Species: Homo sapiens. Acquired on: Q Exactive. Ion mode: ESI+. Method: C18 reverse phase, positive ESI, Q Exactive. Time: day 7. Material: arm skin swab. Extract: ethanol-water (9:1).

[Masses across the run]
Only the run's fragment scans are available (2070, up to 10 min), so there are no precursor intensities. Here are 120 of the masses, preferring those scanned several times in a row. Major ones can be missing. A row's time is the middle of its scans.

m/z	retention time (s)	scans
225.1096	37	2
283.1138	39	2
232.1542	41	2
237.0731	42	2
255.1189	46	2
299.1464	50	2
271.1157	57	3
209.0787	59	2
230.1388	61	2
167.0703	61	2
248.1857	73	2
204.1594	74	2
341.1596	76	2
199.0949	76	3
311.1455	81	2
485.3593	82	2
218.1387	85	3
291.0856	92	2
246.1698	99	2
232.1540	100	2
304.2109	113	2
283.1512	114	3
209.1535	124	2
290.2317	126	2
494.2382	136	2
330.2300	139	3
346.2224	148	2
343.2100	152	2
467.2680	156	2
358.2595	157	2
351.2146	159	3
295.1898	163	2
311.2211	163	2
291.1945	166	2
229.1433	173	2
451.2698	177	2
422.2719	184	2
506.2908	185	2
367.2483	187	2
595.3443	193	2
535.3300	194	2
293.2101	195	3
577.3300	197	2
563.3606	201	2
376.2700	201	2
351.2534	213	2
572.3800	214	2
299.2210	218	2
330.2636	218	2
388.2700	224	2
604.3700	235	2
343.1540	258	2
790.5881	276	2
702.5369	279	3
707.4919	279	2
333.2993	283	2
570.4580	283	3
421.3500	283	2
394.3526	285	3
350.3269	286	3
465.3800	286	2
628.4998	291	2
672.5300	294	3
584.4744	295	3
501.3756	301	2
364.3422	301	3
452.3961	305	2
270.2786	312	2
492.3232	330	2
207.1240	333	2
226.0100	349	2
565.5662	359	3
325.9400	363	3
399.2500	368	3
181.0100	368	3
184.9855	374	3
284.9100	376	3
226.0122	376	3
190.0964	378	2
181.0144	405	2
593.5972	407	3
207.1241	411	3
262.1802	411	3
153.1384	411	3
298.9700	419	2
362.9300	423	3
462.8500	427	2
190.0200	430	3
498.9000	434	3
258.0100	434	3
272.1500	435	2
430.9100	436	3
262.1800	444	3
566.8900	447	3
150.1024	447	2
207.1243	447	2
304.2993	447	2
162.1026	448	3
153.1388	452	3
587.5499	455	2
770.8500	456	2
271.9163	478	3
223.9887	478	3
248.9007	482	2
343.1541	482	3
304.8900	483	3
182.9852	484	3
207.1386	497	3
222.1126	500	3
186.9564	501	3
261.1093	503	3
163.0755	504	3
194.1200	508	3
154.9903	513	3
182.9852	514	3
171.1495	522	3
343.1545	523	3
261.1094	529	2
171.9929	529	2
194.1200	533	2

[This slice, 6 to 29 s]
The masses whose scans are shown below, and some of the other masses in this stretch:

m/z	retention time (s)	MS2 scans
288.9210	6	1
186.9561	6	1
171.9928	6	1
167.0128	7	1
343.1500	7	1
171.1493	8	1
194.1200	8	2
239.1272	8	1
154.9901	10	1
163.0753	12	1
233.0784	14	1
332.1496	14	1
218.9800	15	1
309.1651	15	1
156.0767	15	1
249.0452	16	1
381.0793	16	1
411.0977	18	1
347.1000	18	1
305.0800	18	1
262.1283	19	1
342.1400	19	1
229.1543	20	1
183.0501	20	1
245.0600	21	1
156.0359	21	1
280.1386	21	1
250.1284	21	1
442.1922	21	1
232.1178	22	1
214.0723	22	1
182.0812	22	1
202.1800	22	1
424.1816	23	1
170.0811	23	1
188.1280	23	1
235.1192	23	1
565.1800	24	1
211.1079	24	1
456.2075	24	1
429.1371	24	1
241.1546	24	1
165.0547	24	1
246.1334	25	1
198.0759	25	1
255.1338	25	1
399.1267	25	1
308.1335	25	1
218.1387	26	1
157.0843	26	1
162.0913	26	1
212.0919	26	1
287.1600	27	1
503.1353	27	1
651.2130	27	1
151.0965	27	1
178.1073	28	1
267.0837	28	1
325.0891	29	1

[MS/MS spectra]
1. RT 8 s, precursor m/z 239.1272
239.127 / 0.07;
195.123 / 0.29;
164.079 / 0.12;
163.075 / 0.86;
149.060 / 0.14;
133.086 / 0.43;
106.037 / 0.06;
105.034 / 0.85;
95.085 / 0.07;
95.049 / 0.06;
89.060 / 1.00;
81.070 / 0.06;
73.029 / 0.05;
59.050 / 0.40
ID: C13H19O4+; most likely C13H18O4 as [M+H]+. No structure assigned. Estimated probability 0.91.
Peak formulas, by exact mass: 239.127: precursor; 163.075: C10H11O2+; 149.060: C9H9O2+; 133.086: C6H13O3+; 105.034: C7H5O+; 95.085: C7H11+; 95.049: C6H7O+; 89.060: C4H9O2+; 81.070: C6H9+; 73.029: C3H5O2+; 59.050: C3H7O+
Structure candidates for C13H18O4 [M+H]+, most likely first: 0.14 2-[2-(2-methoxyethoxy)ethoxy]-1-phenylethanone, COCCOCCOCC(=O)c1ccccc1; 0.09 1-(2-hydroxypropoxy)propan-2-yl benzoate, CC(O)COCC(C)OC(=O)c1ccccc1; 0.77 other

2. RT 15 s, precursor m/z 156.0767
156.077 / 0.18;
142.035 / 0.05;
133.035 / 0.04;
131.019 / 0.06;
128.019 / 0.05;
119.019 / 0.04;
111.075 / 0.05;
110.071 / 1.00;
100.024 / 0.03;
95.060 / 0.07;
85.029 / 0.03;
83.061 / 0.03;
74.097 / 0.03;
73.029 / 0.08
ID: C6H10N3O2+; most likely C6H9N3O2 as [M+H]+. No structure assigned. Estimated probability 0.98.
Peak formulas, by exact mass: 156.077: precursor; 110.071: C5H8N3+; 95.060: C5H7N2+; 73.029: C3H5O2+
Structure candidates for C6H9N3O2 [M+H]+, most likely first: 0.35 histidine, NC(Cc1c[nH]cn1)C(=O)O; 0.08 Cc1ncc(N)n1CC(=O)O (in silico); 0.04 3-Imidazolyl-alanine, NC(Cc1ncc[nH]1)C(=O)O; 0.53 other

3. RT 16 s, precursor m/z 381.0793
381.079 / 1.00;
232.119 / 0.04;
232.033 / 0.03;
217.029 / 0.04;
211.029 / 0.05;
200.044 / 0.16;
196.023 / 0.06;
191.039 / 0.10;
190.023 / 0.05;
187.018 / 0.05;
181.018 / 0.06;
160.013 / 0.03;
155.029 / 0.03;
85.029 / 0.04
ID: Tentative composition C12H22KO11+. This scan alone may not settle the call. Estimated probability 0.76.
Peak formulas, by exact mass: 381.079: precursor; 85.029: C4H5O2+

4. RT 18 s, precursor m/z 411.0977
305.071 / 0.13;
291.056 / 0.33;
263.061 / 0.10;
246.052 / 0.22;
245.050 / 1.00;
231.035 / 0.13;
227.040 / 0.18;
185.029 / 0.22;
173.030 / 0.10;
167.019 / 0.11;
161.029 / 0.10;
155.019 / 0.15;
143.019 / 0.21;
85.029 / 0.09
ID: Formula candidates: C19H20N2NaO5S+, score 0.11; C16H19N4O7S+, score 0.10. Neutral losses: C6H12O6 to 231.035. By mass alone: 85.029 C4H5O2+.

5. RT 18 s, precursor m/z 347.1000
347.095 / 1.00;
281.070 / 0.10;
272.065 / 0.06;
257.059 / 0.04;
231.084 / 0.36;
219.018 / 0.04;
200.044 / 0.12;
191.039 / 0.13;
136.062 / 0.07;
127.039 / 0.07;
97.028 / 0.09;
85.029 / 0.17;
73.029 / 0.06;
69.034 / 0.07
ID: By mass alone: 85.029 C4H5O2+, 73.029 C3H5O2+.

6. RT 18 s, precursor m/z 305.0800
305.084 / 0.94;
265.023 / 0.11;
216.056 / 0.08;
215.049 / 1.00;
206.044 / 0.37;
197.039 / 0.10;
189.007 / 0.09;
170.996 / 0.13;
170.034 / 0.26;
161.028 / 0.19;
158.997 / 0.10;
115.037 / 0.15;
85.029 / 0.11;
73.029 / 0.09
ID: By mass alone: 85.029 C4H5O2+, 73.029 C3H5O2+.

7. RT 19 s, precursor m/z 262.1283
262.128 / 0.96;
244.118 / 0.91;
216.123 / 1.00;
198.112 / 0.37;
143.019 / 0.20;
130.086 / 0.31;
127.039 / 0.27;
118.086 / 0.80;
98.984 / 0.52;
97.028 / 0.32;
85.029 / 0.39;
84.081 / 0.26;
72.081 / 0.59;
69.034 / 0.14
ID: The ion is C11H20NO6+. Estimated probability 1.00. Likely class: Carboxylic acids and derivatives.
Peak formulas, by exact mass: 262.128: precursor; 244.118: C11H18NO5+; 216.123: C10H18NO4+; 198.112: C10H16NO3+; 130.086: C6H12NO2+; 127.039: C6H7O3+; 118.086: C5H12NO2+; 97.028: C5H5O2+; 85.029: C4H5O2+; 84.081: C5H10N+; 72.081: C4H10N+; 69.034: C4H5O+

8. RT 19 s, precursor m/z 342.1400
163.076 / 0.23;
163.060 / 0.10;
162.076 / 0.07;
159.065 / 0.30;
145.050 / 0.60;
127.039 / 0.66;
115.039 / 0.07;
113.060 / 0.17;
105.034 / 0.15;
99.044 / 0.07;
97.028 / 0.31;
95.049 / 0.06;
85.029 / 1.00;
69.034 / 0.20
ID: C12H24NO10+; most likely C12H20O10 as [M+NH4]+. No structure assigned. Estimated probability 0.93.
Peak formulas, by exact mass: 163.076: C10H11O2+; 163.060: C6H11O5+; 162.076: C6H12NO4+; 159.065: C7H11O4+; 145.050: C6H9O4+; 127.039: C6H7O3+; 115.039: C5H7O3+; 113.060: C6H9O2+; 105.034: C7H5O+; 99.044: C5H7O2+; 97.028: C5H5O2+; 95.049: C6H7O+; 85.029: C4H5O2+; 69.034: C4H5O+
Structure candidates for C12H20O10 [M+NH4]+, most likely first: 0.11 bis-fructose 2',1:2,1'-dianhydride, OCC1OC2(COC3(CO2)OC(CO)C(O)C3O)C(O)C1O; 0.10 OCC1OC(O)C(O)C(O)C1OC1OC2COC(C2O)C1O; 0.10 OCC1OC2OCC3(OCC(O)C(O)C3O)OC2C(O)C1O; 0.10 OCC1OC2OC3C(OC(CO)C(O)C3O)OC2C(O)C1O; 0.09 OCC1OC2OCC3(OC(CO)C(O)C3O)OC2C(O)C1O; 0.50 other

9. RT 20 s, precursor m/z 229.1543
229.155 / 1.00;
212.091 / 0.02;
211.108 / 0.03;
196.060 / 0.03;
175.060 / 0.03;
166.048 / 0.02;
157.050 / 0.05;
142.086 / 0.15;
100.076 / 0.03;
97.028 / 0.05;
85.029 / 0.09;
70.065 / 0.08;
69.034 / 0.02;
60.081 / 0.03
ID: The ion is C11H21N2O3+. Estimated probability 0.93.
Peak formulas, by exact mass: 229.155: precursor; 142.086: C7H12NO2+; 100.076: C5H10NO+; 97.028: C5H5O2+; 85.029: C4H5O2+; 70.065: C4H8N+; 69.034: C4H5O+; 60.081: C3H10N+

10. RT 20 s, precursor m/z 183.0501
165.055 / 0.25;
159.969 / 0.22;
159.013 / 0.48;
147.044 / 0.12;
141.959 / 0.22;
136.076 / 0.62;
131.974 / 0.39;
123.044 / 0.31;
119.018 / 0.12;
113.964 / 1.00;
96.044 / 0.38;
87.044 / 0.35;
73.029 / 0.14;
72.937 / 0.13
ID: Tentative composition C6H7N4O3+. This scan alone may not settle the call. Some main peaks are unassigned, so the spectrum may be mixed.

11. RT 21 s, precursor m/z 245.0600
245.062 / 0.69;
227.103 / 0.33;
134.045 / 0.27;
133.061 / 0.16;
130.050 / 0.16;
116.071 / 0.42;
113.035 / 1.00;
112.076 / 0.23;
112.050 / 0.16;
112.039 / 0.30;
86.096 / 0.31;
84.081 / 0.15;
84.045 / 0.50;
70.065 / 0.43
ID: Formula candidates: C9H13N2O4S+, score 0.11. By mass alone: 130.050 C5H8NO3+, 116.071 C5H10NO2+, 112.039 C5H6NO2+, 86.096 C5H12N+, 84.081 C5H10N+, 84.045 C4H6NO+, 70.065 C4H8N+.

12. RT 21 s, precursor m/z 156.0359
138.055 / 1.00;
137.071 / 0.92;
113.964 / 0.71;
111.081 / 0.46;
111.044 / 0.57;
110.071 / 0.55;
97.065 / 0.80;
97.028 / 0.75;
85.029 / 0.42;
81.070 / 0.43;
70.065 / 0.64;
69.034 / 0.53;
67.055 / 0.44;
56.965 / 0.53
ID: Not annotated.

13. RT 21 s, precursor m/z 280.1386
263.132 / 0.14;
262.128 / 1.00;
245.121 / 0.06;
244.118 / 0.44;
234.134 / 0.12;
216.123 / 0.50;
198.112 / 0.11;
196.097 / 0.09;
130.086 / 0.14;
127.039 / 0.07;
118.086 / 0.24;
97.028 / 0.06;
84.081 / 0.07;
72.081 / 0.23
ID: Level 3: related to the [M+H]+ ion of a known compound, CC(C)CC(NC(C=O)C(O)C(O)C(O)CO)C(=O)O, with -CH2 (-14.0157 Da). (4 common, 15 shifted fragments) So [M+H]+ of C11H21NO7. The link is tentative.
Peak formulas, by exact mass: 262.128: C11H20NO6+; 244.118: C11H18NO5+; 234.134: C10H20NO5+; 216.123: C10H18NO4+; 198.112: C10H16NO3+; 196.097: C10H14NO3+; 127.039: C6H7O3+; 118.086: C5H12NO2+; 97.028: C5H5O2+; 72.081: C4H10N+

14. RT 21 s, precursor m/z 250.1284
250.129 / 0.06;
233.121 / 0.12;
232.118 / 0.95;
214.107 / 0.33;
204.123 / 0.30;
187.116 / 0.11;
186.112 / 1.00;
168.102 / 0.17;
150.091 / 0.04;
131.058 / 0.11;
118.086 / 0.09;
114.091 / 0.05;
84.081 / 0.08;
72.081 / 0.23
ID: C10H20NO6+; most likely C10H19NO6 as [M+H]+. No structure assigned. Estimated probability 0.99. Likely class: Carboxylic acids and derivatives.
Peak formulas, by exact mass: 250.129: precursor; 232.118: C10H18NO5+; 214.107: C10H16NO4+; 204.123: C9H18NO4+; 186.112: C9H16NO3+; 168.102: C9H14NO2+; 150.091: C9H12NO+; 118.086: C5H12NO2+; 114.091: C6H12NO+; 84.081: C5H10N+; 72.081: C4H10N+
Structure candidates for C10H19NO6 [M+H]+, most likely first: 0.14 CC(C)C(NCC1(O)OCC(O)C1O)C(=O)O (in silico); 0.13 CC(C)C(NCC(=O)C(O)C(O)CO)C(=O)O; 0.04 O=C(O)CCCCNCC1(O)OCC(O)C1O; 0.69 other

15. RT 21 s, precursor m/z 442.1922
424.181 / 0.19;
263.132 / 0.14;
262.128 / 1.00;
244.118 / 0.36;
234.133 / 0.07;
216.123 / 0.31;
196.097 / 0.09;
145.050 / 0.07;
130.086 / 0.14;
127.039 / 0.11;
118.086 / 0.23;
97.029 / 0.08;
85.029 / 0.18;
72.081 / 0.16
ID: C17H32NO12+; most likely C17H31NO12 as [M+H]+. No structure assigned. Estimated probability 0.99.
Peak formulas, by exact mass: 424.181: C17H30NO11+; 262.128: C11H20NO6+; 244.118: C11H18NO5+; 234.133: C10H20NO5+; 216.123: C10H18NO4+; 196.097: C10H14NO3+; 145.050: C6H9O4+; 130.086: C6H12NO2+; 127.039: C6H7O3+; 118.086: C5H12NO2+; 97.029: C5H5O2+; 85.029: C4H5O2+; 72.081: C4H10N+

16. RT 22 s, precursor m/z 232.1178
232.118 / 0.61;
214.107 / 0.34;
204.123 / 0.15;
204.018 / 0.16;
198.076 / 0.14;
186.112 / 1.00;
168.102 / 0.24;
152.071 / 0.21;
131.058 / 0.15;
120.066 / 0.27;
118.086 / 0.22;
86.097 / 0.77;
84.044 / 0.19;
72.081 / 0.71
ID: Elutes with scan 14, and together they fit one molecule, C10H19NO6, as [M+H]+ there and [M+H-H2O]+ here. The ion is then C10H18NO5+.
Peak formulas, by exact mass: 232.118: precursor; 214.107: C10H16NO4+; 204.123: C9H18NO4+; 198.076: C9H12NO4+; 186.112: C9H16NO3+; 168.102: C9H14NO2+; 152.071: C8H10NO2+; 120.066: C4H10NO3+; 118.086: C5H12NO2+; 86.097: C5H12N+; 84.044: C4H6NO+; 72.081: C4H10N+

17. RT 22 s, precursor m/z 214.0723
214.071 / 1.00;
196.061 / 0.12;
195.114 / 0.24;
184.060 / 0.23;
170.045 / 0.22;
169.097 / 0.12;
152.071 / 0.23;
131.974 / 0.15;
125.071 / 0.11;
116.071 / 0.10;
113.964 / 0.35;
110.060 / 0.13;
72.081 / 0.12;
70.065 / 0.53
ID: Tentative composition C9H12NO5+. Estimated probability 0.78.
Peak formulas, by exact mass: 214.071: precursor; 196.061: C9H10NO4+; 184.060: C8H10NO4+; 170.045: C7H8NO4+; 152.071: C8H10NO2+; 116.071: C5H10NO2+; 110.060: C6H8NO+; 70.065: C4H8N+

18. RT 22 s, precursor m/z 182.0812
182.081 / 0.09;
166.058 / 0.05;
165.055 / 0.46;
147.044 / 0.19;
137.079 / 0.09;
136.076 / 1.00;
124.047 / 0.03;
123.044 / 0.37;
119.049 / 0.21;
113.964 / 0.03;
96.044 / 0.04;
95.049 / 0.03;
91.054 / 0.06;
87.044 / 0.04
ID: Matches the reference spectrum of Tyrosine. Formula C9H11NO3, ion [M+H]+, structure NC(Cc1ccc(O)cc1)C(=O)O. Compound class: Organic acids and derivatives > Carboxylic acids and derivatives.
Peak formulas, by exact mass: 182.081: precursor; 165.055: C9H9O3+; 147.044: C9H7O2+; 136.076: C8H10NO+; 123.044: C7H7O2+; 119.049: C8H7O+; 95.049: C6H7O+; 91.054: C7H7+

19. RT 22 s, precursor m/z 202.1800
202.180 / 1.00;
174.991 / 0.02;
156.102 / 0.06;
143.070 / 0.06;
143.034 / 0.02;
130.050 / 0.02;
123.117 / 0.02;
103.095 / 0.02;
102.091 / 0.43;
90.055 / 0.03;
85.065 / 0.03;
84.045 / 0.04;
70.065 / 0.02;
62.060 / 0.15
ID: [M+H]+ of C11H23NO2. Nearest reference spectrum 4-Hydroxy-1-(2-hydroxyethyl)-2,2,6,6-tetramethylpiperidine, CC1(C)CC(O)CC(C)(C)N1CCO; the fit is partial, so an isomer is as likely.
Peak formulas, by exact mass: 202.180: precursor; 123.117: C9H15+; 102.091: C5H12NO+; 85.065: C5H9O+; 62.060: C2H8NO+

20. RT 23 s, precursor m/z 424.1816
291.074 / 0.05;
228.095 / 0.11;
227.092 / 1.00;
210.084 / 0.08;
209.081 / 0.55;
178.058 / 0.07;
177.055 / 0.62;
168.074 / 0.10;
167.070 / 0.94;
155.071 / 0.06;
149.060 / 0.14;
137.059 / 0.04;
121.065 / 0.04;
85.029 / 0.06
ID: C17H30NO11+; most likely C17H26O11 as [M+NH4]+. No structure assigned. Estimated probability 0.99.
Peak formulas, by exact mass: 227.092: C11H15O5+; 209.081: C11H13O4+; 177.055: C10H9O3+; 167.070: C9H11O3+; 155.071: C8H11O3+; 149.060: C9H9O2+; 137.059: C8H9O2+; 121.065: C8H9O+; 85.029: C4H5O2+
Structure candidates for C17H26O11 [M+NH4]+, most likely first: 0.15 COc1cc(C(O)C(O)CO)cc(OC)c1OC1OC(CO)C(O)C(O)C1O; 0.13 COc1cc(C(O)C(CO)OC2OC(CO)C(O)C(O)C2O)cc(OC)c1O; 0.12 COc1cc(C(OC2OC(CO)C(O)C(O)C2O)C(O)CO)cc(OC)c1O; 0.03 COc1cc(C(O)C(O)COC2OC(CO)C(O)C(O)C2O)cc(OC)c1O; 0.57 other

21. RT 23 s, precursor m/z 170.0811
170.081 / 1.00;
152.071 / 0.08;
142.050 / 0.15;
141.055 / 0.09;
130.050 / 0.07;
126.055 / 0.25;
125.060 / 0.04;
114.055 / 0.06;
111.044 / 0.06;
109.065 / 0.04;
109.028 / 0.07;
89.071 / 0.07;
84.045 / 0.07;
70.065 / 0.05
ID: The ion is C8H12NO3+. Estimated probability 0.99.
Peak formulas, by exact mass: 170.081: precursor; 152.071: C8H10NO2+; 142.050: C6H8NO3+; 141.055: C7H9O3+; 130.050: C5H8NO3+; 126.055: C6H8NO2+; 125.060: C7H9O2+; 114.055: C5H8NO2+; 111.044: C6H7O2+; 109.065: C7H9O+; 109.028: C6H5O2+; 84.045: C4H6NO+; 70.065: C4H8N+

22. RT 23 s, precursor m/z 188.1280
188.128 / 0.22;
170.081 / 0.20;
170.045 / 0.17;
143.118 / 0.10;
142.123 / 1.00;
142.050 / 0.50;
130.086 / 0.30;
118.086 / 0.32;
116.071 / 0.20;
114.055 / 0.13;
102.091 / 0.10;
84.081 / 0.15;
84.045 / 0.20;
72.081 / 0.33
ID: C9H18NO3+; most likely C9H17NO3 as [M+H]+. No structure assigned. Estimated probability 0.94. Likely class: Carboxylic acids and derivatives.
Peak formulas, by exact mass: 188.128: precursor; 142.123: C8H16NO+; 130.086: C6H12NO2+; 118.086: C5H12NO2+; 116.071: C5H10NO2+; 114.055: C5H8NO2+; 102.091: C5H12NO+; 84.081: C5H10N+; 84.045: C4H6NO+; 72.081: C4H10N+

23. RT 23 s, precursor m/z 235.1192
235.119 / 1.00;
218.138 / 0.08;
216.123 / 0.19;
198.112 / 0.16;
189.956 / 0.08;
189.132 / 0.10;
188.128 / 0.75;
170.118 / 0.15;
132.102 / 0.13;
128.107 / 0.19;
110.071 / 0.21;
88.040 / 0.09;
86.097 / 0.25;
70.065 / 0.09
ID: The ion is C11H15N4O2+.

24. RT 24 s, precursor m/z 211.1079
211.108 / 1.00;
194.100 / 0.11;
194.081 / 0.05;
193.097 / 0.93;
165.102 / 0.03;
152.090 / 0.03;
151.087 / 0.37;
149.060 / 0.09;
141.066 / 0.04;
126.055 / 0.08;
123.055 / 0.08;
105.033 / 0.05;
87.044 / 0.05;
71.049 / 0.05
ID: C10H15N2O3+; most likely C10H14N2O3 as [M+H]+. No structure assigned. Estimated probability 0.89.
Peak formulas, by exact mass: 211.108: precursor; 194.081: C10H12NO3+; 193.097: C10H13N2O2+; 151.087: C8H11N2O+; 149.060: C9H9O2+; 141.066: C6H9N2O2+; 126.055: C6H8NO2+; 123.055: C6H7N2O+; 105.033: C7H5O+; 87.044: C4H7O2+; 71.049: C4H7O+
Structure candidates for C10H14N2O3 [M+H]+, most likely first: 0.09 3-[2-(oxolan-2-yl)-1H-imidazol-5-yl]propanoic acid, O=C(O)CCc1cnc(C2CCCO2)[nH]1; 0.03 CC(=O)CCn1cnc(CCC(=O)O)c1 (in silico); 0.88 other

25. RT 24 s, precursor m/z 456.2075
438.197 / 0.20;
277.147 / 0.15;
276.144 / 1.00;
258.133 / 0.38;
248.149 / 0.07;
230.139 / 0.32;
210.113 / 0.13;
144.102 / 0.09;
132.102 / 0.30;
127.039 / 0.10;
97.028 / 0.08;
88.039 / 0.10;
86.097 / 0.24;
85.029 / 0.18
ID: C18H34NO12+; most likely C18H33NO12 as [M+H]+. No structure assigned. Estimated probability 0.98.
Peak formulas, by exact mass: 438.197: C18H32NO11+; 276.144: C12H22NO6+; 258.133: C12H20NO5+; 248.149: C11H22NO5+; 230.139: C11H20NO4+; 210.113: C11H16NO3+; 144.102: C7H14NO2+; 132.102: C6H14NO2+; 127.039: C6H7O3+; 97.028: C5H5O2+; 88.039: C3H6NO2+; 86.097: C5H12N+; 85.029: C4H5O2+
Structure candidates for C18H33NO12 [M+H]+, most likely first: 0.23 CC(C)CC(NCC1(O)OCC(O)C(OC2OC(CO)C(O)C(O)C2O)C1O)C(=O)O; 0.13 CC(C)CC(NCC1(O)OC(CO)C(OC2OC(CO)C(O)C(O)C2O)C1O)C(=O)O; 0.64 other

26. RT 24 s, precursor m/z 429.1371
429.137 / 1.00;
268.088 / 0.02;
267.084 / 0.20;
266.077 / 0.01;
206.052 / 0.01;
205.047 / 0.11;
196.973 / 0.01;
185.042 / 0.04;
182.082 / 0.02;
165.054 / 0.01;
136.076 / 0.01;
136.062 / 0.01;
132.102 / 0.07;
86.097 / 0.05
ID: Comes out with scan 20, and together they fit one molecule, C17H26O11, as [M+NH4]+ there and [M+Na]+ here. From this scan alone: Neutral losses: C6H10O5 to 267.084. By mass alone: 86.097 C5H12N+.

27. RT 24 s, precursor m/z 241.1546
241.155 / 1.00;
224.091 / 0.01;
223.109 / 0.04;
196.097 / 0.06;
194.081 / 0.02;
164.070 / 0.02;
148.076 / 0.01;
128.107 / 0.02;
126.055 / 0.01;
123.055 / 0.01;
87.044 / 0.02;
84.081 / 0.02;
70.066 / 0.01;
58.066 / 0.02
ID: Tentative composition C12H21N2O3+. Estimated probability 0.63.
Peak formulas, by exact mass: 241.155: precursor; 196.097: C10H14NO3+; 164.070: C9H10NO2+; 148.076: C9H10NO+; 128.107: C7H14NO+; 126.055: C6H8NO2+; 123.055: C6H7N2O+; 87.044: C4H7O2+; 84.081: C5H10N+; 70.066: C4H8N+; 58.066: C3H8N+

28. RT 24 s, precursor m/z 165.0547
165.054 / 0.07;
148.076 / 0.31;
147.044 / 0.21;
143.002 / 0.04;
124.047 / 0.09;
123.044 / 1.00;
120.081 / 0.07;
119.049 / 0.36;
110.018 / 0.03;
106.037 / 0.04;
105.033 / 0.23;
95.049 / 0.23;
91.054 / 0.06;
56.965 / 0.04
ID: Comes out with scan 18, and together they fit one molecule, C9H11NO3, as [M+H]+ there and [M+H-NH3]+ here. That would make the ion C9H9O3+.
Peak formulas, by exact mass: 165.054: precursor; 147.044: C9H7O2+; 123.044: C7H7O2+; 119.049: C8H7O+; 105.033: C7H5O+; 95.049: C6H7O+; 91.054: C7H7+

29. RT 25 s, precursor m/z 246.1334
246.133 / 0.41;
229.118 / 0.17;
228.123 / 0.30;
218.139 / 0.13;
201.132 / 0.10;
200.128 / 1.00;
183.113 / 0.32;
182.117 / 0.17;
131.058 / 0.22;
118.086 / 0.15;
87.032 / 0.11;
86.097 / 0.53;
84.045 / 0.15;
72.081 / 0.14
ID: The ion is C11H20NO5+. Estimated probability 0.95. Likely class: Carboxylic acids and derivatives.
Peak formulas, by exact mass: 246.133: precursor; 228.123: C11H18NO4+; 218.139: C10H20NO4+; 200.128: C10H18NO3+; 182.117: C10H16NO2+; 118.086: C5H12NO2+; 86.097: C5H12N+; 84.045: C4H6NO+; 72.081: C4H10N+

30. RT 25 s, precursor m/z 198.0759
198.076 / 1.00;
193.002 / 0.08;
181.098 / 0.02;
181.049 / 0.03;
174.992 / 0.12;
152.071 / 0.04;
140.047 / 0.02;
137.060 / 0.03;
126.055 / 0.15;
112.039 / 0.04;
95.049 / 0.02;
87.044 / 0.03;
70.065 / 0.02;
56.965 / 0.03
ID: Probably not a sample metabolite as such: calcium adduct ion, CaC3H16N3O4+. Estimated probability 0.56.

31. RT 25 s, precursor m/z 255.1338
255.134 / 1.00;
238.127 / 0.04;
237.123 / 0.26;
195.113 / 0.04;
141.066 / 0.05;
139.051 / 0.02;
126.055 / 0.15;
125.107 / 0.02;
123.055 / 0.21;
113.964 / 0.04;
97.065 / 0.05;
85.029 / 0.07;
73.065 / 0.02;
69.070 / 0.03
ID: The ion is C12H19N2O4+. Estimated probability 0.93.
Peak formulas, by exact mass: 255.134: precursor; 237.123: C12H17N2O3+; 195.113: C10H15N2O2+; 141.066: C6H9N2O2+; 139.051: C6H7N2O2+; 126.055: C6H8NO2+; 123.055: C6H7N2O+; 97.065: C6H9O+; 85.029: C4H5O2+; 73.065: C4H9O+; 69.070: C5H9+

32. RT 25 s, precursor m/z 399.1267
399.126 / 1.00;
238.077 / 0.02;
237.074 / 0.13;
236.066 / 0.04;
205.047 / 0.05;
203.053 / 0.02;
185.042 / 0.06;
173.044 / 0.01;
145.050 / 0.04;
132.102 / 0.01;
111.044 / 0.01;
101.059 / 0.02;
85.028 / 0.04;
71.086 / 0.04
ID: C16H24NaO10+; most likely C16H24O10 as [M+Na]+. No structure assigned. Estimated probability 0.79.
Peak formulas, by exact mass: 399.126: precursor; 237.074: C10H14NaO5+; 236.066: C10H13NaO5+•; 205.047: C9H10NaO4+; 203.053: C6H12NaO6+; 185.042: C6H10NaO5+; 173.044: C7H9O5+; 145.050: C6H9O4+; 111.044: C6H7O2+; 101.059: C5H9O2+; 85.028: C4H5O2+; 71.086: C5H11+

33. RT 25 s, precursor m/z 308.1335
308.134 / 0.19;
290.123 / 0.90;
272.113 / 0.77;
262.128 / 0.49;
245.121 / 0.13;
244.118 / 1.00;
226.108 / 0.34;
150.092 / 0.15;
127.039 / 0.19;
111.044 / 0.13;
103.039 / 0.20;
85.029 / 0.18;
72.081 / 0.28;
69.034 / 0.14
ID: C12H22NO8+; most likely C12H21NO8 as [M+H]+. No structure assigned. Estimated probability 0.94. Likely class: Carboxylic acids and derivatives.
Peak formulas, by exact mass: 308.134: precursor; 290.123: C12H20NO7+; 272.113: C12H18NO6+; 262.128: C11H20NO6+; 244.118: C11H18NO5+; 226.108: C11H16NO4+; 150.092: C9H12NO+; 127.039: C6H7O3+; 111.044: C6H7O2+; 103.039: C4H7O3+; 85.029: C4H5O2+; 72.081: C4H10N+; 69.034: C4H5O+

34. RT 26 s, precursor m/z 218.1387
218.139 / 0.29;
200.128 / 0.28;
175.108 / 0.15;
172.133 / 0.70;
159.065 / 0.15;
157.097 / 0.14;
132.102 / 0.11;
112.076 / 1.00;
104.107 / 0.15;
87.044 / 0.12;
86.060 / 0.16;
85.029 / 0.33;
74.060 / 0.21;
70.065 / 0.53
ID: The ion is C10H20NO4+. Estimated probability 0.99. Likely class: Carboxylic acids and derivatives.
Peak formulas, by exact mass: 218.139: precursor; 200.128: C10H18NO3+; 172.133: C9H18NO2+; 159.065: C7H11O4+; 132.102: C6H14NO2+; 112.076: C6H10NO+; 104.107: C5H14NO+; 87.044: C4H7O2+; 86.060: C4H8NO+; 85.029: C4H5O2+; 74.060: C3H8NO+; 70.065: C4H8N+

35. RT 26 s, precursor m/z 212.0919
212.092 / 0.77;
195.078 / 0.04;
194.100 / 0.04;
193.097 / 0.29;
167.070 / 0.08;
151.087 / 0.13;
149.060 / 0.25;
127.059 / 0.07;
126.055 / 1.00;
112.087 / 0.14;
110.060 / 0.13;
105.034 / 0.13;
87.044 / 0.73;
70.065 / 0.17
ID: The ion is C10H14NO4+. Estimated probability 0.99. Likely class: Pyridines and derivatives.
Peak formulas, by exact mass: 212.092: precursor; 167.070: C9H11O3+; 149.060: C9H9O2+; 126.055: C6H8NO2+; 110.060: C6H8NO+; 105.034: C7H5O+; 87.044: C4H7O2+; 70.065: C4H8N+
Structure candidates for C10H13NO4 [M+H]+, most likely first: 0.27 4-(3-hydroxy-2-methyl-4-oxo-1-pyridinyl)butanoic acid, Cc1c(O)c(=O)ccn1CCCC(=O)O; 0.73 other

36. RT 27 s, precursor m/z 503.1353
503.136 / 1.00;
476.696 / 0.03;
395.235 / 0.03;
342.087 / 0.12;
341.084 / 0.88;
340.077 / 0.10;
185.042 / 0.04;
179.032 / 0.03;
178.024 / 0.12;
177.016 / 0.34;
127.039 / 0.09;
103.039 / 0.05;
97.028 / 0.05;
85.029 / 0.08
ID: C19H28NaO14+; most likely C19H28O14 as [M+Na]+. No structure assigned. Estimated probability 0.97. Likely class: Organooxygen compounds.
Peak formulas, by exact mass: 503.136: precursor; 341.084: C13H18NaO9+; 340.077: C13H17NaO9+•; 185.042: C6H10NaO5+; 178.024: C7H7NaO4+•; 177.016: C7H6NaO4+; 127.039: C6H7O3+; 103.039: C4H7O3+; 97.028: C5H5O2+; 85.029: C4H5O2+
Structure candidates for C19H28O14 [M+Na]+, most likely first: 0.11 COc1cc(O)cc(OC2OC(CO)C(O)C(O)C2O)c1OC1OC(CO)C(O)C(O)C1O (in silico); 0.04 COc1c(OC2OC(CO)C(O)C(O)C2O)ccc(OC2OC(CO)C(O)C(O)C2O)c1O (in silico); 0.04 COc1cc(OC2OC(CO)C(O)C(O)C2O)cc(O)c1OC1OC(CO)C(O)C(O)C1O (in silico); 0.81 other

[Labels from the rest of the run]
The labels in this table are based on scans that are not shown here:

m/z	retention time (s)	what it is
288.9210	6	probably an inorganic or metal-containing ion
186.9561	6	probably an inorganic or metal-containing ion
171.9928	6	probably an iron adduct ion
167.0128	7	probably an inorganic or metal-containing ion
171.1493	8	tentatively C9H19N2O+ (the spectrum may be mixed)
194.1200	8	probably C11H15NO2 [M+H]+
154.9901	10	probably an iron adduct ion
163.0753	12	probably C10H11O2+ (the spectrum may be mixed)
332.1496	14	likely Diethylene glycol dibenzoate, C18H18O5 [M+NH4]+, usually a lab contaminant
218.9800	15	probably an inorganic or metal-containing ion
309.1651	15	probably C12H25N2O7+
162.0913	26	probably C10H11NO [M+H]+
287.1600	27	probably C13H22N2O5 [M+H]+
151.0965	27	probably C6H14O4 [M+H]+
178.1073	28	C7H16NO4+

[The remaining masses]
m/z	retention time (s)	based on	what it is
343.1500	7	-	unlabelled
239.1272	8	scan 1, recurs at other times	probably C13H18O4 [M+H]+ (perhaps background, or a peak's tail)
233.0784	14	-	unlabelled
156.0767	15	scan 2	probably C6H9N3O2 [M+H]+
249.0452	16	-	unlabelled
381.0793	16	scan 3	tentatively C12H22KO11+
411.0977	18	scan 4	unlabelled
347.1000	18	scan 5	unlabelled
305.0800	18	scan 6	unlabelled
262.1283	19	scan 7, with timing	probably [M+H-H2O]+ of the molecule that gives 280.1386 (C11H21NO7)
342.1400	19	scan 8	probably C12H20O10 [M+NH4]+
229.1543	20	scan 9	C11H21N2O3+
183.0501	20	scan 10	tentatively C6H7N4O3+ (the spectrum may be mixed)
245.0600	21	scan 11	unlabelled
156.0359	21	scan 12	unlabelled
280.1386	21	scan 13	probably C11H21NO7 [M+H]+
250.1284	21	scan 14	probably C10H19NO6 [M+H]+
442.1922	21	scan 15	probably C17H31NO12 [M+H]+
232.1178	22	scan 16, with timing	probably [M+H-H2O]+ of the molecule that gives 250.1284 (C10H19NO6)
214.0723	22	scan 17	tentatively C9H12NO5+
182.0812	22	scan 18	putatively Tyrosine, C9H11NO3 [M+H]+
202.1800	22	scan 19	tentatively 4-Hydroxy-1-(2-hydroxyethyl)-2,2,6,6-tetramethylpiperidine or an isomer, C11H23NO2 [M+H]+, usually a lab contaminant
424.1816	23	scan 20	probably C17H26O11 [M+NH4]+
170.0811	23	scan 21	C8H12NO3+
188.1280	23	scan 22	probably C9H17NO3 [M+H]+
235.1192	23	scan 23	probably C11H15N4O2+
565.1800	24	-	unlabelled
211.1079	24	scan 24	probably C10H14N2O3 [M+H]+
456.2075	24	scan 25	probably C18H33NO12 [M+H]+
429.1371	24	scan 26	unlabelled
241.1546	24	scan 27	tentatively C12H21N2O3+
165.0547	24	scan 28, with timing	probably [M+H-NH3]+ of the molecule that gives 182.0812 (putatively Tyrosine)
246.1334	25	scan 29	C11H20NO5+
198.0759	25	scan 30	probably a calcium adduct ion
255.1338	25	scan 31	C12H19N2O4+
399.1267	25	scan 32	probably C16H24O10 [M+Na]+
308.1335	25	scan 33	probably C12H21NO8 [M+H]+
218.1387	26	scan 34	C10H20NO4+
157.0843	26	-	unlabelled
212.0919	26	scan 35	C10H14NO4+
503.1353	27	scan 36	probably C19H28O14 [M+Na]+
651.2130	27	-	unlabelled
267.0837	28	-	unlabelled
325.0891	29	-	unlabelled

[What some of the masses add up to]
- At 21 s, 2 masses probably come from one molecule, C11H21NO7: 280.1386 [M+H]+ and 262.1283 [M+H-H2O]+.
- At 21 s, 2 masses probably come from one molecule, C10H19NO6: 250.1284 [M+H]+ and 232.1178 [M+H-H2O]+.
- At 22 s, 2 masses probably come from one molecule, putatively Tyrosine (C9H11NO3): 182.0812 [M+H]+ and 165.0547 [M+H-NH3]+.